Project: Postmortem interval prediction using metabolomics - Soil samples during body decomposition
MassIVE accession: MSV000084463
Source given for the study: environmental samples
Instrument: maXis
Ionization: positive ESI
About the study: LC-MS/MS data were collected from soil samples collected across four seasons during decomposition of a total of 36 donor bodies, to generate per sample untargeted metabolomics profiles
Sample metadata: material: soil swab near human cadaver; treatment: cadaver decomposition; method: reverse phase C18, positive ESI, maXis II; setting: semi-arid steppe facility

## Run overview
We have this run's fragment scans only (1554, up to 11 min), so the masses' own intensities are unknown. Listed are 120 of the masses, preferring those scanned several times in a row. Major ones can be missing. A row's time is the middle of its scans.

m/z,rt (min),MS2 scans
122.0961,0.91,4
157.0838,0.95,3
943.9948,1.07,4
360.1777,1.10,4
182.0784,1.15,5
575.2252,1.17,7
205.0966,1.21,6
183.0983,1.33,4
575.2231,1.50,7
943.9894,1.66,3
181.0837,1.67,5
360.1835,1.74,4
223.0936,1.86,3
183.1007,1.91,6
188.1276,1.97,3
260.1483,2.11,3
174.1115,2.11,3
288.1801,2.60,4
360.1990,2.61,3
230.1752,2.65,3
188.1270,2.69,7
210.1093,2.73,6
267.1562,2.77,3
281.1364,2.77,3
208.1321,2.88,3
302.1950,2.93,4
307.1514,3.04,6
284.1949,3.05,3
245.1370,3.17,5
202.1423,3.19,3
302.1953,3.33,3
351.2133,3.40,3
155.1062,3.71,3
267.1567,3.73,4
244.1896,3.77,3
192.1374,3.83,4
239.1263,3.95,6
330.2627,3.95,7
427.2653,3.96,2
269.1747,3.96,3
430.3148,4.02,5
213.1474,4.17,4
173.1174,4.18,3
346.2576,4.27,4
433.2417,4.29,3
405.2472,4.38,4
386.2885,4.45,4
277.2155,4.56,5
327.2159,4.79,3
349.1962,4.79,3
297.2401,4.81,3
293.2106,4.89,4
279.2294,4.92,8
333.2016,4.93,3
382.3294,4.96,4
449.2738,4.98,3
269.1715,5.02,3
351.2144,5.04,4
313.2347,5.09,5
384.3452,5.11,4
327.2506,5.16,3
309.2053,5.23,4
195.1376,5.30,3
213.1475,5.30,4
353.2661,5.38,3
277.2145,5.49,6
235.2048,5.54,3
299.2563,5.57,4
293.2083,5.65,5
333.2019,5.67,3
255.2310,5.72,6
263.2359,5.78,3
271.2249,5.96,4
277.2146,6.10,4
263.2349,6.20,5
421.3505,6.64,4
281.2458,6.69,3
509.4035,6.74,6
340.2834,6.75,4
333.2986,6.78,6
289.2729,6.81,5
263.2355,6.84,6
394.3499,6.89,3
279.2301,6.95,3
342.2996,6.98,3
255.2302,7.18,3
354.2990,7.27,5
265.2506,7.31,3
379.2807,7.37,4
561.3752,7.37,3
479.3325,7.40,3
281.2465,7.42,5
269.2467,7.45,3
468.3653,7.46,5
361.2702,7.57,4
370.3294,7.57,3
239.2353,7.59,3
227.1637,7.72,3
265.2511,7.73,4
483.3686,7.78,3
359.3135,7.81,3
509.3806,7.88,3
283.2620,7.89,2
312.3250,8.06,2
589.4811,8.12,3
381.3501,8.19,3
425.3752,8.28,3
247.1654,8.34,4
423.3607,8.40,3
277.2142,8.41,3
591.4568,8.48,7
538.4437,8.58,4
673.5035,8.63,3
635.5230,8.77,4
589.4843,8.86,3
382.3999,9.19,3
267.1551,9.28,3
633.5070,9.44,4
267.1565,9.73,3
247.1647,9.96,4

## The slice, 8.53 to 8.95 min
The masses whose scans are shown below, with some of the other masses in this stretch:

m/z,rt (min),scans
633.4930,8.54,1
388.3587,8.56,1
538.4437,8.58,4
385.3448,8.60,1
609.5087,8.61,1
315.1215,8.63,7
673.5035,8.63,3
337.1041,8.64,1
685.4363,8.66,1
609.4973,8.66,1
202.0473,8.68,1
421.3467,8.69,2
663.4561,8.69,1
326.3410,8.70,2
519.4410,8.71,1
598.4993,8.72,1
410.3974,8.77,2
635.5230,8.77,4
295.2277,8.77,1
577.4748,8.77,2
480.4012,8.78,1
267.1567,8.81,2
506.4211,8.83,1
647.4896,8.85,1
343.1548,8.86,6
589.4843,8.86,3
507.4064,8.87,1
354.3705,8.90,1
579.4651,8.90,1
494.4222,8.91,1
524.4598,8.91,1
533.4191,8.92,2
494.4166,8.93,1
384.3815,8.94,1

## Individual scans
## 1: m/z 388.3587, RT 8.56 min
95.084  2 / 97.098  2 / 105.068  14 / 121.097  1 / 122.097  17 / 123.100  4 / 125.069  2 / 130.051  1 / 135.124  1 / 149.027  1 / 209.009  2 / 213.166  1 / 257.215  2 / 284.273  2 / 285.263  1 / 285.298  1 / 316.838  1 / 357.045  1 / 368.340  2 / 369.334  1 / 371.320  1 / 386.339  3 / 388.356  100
Ion C26H46NO+, likely [M+H]+ of C26H45NO; structure open.
Candidates for C26H45NO [M+H]+, with the chance of each: N-(2-phenylethyl)octadecanamide, CCCCCCCCCCCCCCCCCC(=O)NCCc1ccccc1 (in silico) (0.10) | none of these (0.90)
Peaks: 95.084 = C7H11+ | 105.068 = C8H9+ | 122.097 = C8H12N+ | 213.166 = C16H21+ | 388.356 = precursor

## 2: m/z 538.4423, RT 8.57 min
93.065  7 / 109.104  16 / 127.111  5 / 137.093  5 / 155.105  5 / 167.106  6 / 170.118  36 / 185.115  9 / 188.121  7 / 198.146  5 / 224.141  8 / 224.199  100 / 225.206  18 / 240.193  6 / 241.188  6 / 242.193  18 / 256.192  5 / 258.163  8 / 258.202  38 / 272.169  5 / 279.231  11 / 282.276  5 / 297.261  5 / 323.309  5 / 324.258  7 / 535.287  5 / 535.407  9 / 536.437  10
Best ion formula, uncertain: C32H60NO5+. A better scan would help confirm this.
Peaks: 127.111 = C8H15O+ | 155.105 = C9H15O2+ | 167.106 = C10H15O2+ | 170.118 = C9H16NO2+ | 198.146 = C11H20NO2+ | 224.199 = C14H26NO+ | 256.192 = C14H26NO3+ | 279.231 = C18H31O2+ | 282.276 = C18H36NO+

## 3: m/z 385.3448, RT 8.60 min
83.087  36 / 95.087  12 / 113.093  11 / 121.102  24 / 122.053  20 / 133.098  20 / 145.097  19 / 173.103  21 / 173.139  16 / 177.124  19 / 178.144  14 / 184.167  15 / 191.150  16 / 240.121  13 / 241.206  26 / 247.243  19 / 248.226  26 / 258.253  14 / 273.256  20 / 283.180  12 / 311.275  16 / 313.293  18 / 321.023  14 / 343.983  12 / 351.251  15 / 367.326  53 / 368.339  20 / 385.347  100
Best ion formula, uncertain: C27H45O+. A better scan would help confirm this. Much of the strong signal is not assigned to this ion.

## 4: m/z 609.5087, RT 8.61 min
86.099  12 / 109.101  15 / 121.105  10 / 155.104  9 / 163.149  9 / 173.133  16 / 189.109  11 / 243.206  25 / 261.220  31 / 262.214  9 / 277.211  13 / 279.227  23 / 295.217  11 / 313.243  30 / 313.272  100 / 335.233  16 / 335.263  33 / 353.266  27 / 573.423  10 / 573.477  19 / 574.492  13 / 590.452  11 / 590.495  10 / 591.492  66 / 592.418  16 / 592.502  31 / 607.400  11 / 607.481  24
Best ion formula, uncertain: C37H69O6+.
Peaks: 109.101 = C8H13+ | 163.149 = C12H19+ | 173.133 = C13H17+ | 261.220 = C18H29O+ | 313.272 = C19H37O3+ | 353.266 = C21H37O4+ | 591.492 = C37H67O5+

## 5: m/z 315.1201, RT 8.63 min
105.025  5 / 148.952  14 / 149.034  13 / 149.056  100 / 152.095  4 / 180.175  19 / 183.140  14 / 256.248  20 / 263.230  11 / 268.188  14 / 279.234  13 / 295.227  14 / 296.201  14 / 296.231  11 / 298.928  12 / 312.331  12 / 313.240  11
Best ion formula, uncertain: C16H20NaO5+. A better scan would help confirm this. Much of the strong signal is not assigned to this ion.

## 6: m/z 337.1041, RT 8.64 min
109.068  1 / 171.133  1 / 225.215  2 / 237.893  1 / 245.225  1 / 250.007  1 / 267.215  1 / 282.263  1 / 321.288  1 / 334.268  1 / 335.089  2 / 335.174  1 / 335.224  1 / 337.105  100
Ion formula C18H18NaO5+; adduct and structure open. This ion alone may not settle the call.

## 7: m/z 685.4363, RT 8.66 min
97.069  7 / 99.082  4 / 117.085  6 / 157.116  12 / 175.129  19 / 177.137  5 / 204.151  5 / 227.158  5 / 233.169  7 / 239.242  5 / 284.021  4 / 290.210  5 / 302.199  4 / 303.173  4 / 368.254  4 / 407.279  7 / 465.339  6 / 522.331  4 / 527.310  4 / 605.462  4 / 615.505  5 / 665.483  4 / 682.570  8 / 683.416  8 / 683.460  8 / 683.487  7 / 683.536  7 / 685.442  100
Ion formula C42H63NaO4P+; adduct and structure open. This ion alone may not settle the call.

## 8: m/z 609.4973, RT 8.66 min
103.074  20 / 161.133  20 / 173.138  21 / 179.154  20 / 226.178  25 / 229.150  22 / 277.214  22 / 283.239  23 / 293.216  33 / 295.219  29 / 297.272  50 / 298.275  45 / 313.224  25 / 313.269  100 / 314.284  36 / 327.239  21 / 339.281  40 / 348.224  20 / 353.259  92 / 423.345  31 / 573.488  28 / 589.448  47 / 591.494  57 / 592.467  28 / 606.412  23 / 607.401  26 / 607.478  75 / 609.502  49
Unassigned.

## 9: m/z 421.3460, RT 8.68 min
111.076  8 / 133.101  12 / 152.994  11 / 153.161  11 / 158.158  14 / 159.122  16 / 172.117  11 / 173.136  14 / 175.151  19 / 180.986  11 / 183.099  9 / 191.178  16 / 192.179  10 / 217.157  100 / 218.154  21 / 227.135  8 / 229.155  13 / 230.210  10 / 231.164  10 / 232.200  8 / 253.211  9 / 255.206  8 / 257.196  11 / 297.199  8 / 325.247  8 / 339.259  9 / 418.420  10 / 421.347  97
Best ion formula, uncertain: C30H45O+. A better scan would help confirm this.

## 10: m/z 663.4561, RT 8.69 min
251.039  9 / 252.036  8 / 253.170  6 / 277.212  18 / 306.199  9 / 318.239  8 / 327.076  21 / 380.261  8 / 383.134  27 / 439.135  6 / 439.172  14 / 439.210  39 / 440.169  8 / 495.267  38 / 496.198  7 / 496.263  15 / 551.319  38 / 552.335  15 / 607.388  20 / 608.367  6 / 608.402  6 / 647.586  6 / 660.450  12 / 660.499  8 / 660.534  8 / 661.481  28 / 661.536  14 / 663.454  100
Ion formula C42H64O4P+; adduct and structure open. A better scan would help confirm this.

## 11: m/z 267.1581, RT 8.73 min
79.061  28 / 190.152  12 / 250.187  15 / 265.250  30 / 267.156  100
Best ion formula, uncertain: C13H24NaO4+. A better scan would help confirm this.

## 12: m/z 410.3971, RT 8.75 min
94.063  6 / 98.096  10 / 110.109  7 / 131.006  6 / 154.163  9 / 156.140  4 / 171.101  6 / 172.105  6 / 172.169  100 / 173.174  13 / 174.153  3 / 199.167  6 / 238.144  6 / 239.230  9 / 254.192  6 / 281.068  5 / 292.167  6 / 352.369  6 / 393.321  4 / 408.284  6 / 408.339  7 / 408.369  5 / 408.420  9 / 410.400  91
Candidate ion formulas, none certain: C26H52NO2+ 0.34. By mass alone: 98.096 C6H12N+.

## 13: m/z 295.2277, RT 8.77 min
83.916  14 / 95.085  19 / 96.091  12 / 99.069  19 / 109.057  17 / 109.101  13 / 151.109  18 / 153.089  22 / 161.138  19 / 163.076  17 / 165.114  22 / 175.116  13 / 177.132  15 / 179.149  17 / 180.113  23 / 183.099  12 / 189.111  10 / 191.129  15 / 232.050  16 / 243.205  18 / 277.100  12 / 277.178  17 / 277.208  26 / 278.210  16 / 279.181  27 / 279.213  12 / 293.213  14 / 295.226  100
Ion formula C18H31O3+; adduct and structure open. A better scan would help confirm this. Much of the strong signal is not assigned to this ion.

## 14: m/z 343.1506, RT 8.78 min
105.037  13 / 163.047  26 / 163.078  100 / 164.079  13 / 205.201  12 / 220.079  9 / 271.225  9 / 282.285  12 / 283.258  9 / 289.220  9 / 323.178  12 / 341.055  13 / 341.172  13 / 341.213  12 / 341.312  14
Best ion formula, uncertain: C20H23O5+. A better scan would help confirm this. Much of the strong signal is not assigned to this ion.

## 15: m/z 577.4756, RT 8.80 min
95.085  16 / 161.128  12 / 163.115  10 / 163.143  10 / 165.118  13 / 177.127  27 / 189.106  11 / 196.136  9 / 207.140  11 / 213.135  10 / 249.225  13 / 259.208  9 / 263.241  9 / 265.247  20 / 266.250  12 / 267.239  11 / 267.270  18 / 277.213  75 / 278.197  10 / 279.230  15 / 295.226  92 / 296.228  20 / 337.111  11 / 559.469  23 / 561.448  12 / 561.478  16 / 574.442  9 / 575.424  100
Best ion formula, uncertain: C36H65O5+. The call may need more than this one scan.
Peaks: 95.085 = C7H11+ | 177.127 = C12H17O+ | 207.140 = C13H19O2+ | 259.208 = C18H27O+ | 267.270 = C18H35O+ | 277.213 = C18H29O2+ | 279.230 = C18H31O2+ | 295.226 = C18H31O3+ | 559.469 = C36H63O4+ | 561.448 = C35H61O5+

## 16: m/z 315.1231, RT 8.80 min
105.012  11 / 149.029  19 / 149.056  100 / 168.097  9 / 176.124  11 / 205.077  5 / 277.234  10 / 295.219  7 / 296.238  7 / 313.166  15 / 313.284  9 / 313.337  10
Ion C16H20NaO5+, likely [M+Na]+ of C16H20O5; structure open. A better scan would help confirm this.
Candidates for C16H20O5 [M+Na]+, with the chance of each: 2-[2-(2-prop-2-ynoxyethoxy)ethoxy]ethyl benzoate, C#CCOCCOCCOCCOC(=O)c1ccccc1 (0.23) | none of these (0.77)
Peaks: 149.056 = C7H10NaO2+

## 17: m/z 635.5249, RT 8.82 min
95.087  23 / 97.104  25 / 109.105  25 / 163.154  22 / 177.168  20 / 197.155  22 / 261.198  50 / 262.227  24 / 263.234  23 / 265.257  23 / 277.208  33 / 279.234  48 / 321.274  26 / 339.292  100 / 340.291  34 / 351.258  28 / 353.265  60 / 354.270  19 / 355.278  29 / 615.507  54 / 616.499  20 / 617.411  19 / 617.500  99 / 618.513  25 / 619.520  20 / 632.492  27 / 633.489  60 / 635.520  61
Best ion formula, uncertain: C39H71O6+. A better scan would help confirm this. Much of the strong signal is not assigned to this ion.

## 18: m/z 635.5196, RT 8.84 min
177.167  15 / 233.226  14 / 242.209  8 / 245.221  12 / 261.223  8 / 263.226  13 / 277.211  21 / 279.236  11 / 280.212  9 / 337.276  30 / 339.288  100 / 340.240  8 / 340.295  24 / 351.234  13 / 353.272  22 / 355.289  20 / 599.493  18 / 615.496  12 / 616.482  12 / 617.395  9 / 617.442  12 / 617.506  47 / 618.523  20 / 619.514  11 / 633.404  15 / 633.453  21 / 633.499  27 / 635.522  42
Best ion formula, uncertain: C39H71O6+. A better scan would help confirm this.

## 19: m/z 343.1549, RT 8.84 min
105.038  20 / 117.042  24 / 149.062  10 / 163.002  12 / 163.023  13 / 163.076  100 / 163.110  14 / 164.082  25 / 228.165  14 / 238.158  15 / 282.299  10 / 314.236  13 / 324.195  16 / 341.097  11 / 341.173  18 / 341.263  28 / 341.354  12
Tentatively Di(propylene glycol) dibenzoate, CC(COCC(C)OC(=O)c1ccccc1)OC(=O)c1ccccc1 (C20H22O5, [M+H]+). Much of the strong signal is not assigned to this ion.

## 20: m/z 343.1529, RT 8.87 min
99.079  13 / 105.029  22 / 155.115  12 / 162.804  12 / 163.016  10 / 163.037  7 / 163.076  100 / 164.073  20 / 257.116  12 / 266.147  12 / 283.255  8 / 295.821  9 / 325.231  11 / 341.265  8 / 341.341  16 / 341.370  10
Likely Di(propylene glycol) dibenzoate, CC(COCC(C)OC(=O)c1ccccc1)OC(=O)c1ccccc1 or a close isomer (C20H22O5, [M+H]+). Likely class: Benzene and substituted derivatives. A better scan would help confirm this.
Candidates for C20H22O5 [M+H]+, with the chance of each: Di(propylene glycol) dibenzoate, CC(COCC(C)OC(=O)c1ccccc1)OC(=O)c1ccccc1 (0.31) | 2-(2-benzoyloxypropoxy)propyl benzoate, CC(COC(=O)c1ccccc1)OCC(C)OC(=O)c1ccccc1 (0.09) | 3-(3-benzoyloxypropoxy)propyl benzoate, O=C(OCCCOCCCOC(=O)c1ccccc1)c1ccccc1 (0.04) | 2-(1-benzoyloxypropan-2-yloxy)propyl benzoate, CC(COC(=O)c1ccccc1)OC(C)COC(=O)c1ccccc1 (0.03) | none of these (0.53)
Peaks: 99.079 = C6H11O+ | 163.037 = C9H7O3+ | 163.076 = C10H11O2+ | 257.116 = C16H17O3+

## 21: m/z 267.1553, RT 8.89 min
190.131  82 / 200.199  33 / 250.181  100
Best ion formula, uncertain: C13H24NaO4+. A better scan would help confirm this.

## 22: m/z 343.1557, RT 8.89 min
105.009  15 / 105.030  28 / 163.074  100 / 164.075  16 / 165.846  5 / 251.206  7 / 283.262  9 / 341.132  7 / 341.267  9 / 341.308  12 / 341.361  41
Ion formula C20H23O5+; adduct and structure open. A better scan would help confirm this.

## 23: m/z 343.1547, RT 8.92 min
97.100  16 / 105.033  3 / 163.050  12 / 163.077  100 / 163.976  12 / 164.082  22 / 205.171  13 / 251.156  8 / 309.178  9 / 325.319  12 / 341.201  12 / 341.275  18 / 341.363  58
Tentatively Di(propylene glycol) dibenzoate, CC(COCC(C)OC(=O)c1ccccc1)OC(=O)c1ccccc1 or a related isomer (C20H22O5, [M+H]+).

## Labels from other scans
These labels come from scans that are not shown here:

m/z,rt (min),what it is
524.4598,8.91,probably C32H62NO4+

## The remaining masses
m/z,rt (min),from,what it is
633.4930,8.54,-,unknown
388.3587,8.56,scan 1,probably C26H45NO [M+H]+
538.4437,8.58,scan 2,tentatively C32H60NO5+
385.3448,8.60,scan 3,tentatively C27H45O+ (the spectrum may be mixed)
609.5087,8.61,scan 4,tentatively C37H69O6+
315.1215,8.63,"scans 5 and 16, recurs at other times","probably C16H20O5 [M+Na]+ (perhaps background, or a peak's tail)"
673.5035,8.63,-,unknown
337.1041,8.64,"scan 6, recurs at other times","probably C18H18NaO5+ (perhaps background, or a peak's tail)"
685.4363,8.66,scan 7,probably C42H63NaO4P+
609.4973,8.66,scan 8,unknown
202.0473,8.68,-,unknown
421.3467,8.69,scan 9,tentatively C30H45O+
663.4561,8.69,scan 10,probably C42H64O4P+
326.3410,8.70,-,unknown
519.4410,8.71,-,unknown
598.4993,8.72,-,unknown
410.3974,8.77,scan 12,unknown
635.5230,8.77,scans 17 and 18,tentatively C39H71O6+ (the spectrum may be mixed)
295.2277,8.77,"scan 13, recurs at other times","probably C18H31O3+ (the spectrum may be mixed) (perhaps background, or a peak's tail)"
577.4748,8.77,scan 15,tentatively C36H65O5+
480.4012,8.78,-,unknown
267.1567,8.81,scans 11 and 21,tentatively C13H24NaO4+
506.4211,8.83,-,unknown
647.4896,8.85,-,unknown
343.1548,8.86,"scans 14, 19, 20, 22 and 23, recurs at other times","likely Di(propylene glycol) dibenzoate or an isomer, C20H22O5 [M+H]+, usually a lab contaminant (perhaps background, or a peak's tail)"
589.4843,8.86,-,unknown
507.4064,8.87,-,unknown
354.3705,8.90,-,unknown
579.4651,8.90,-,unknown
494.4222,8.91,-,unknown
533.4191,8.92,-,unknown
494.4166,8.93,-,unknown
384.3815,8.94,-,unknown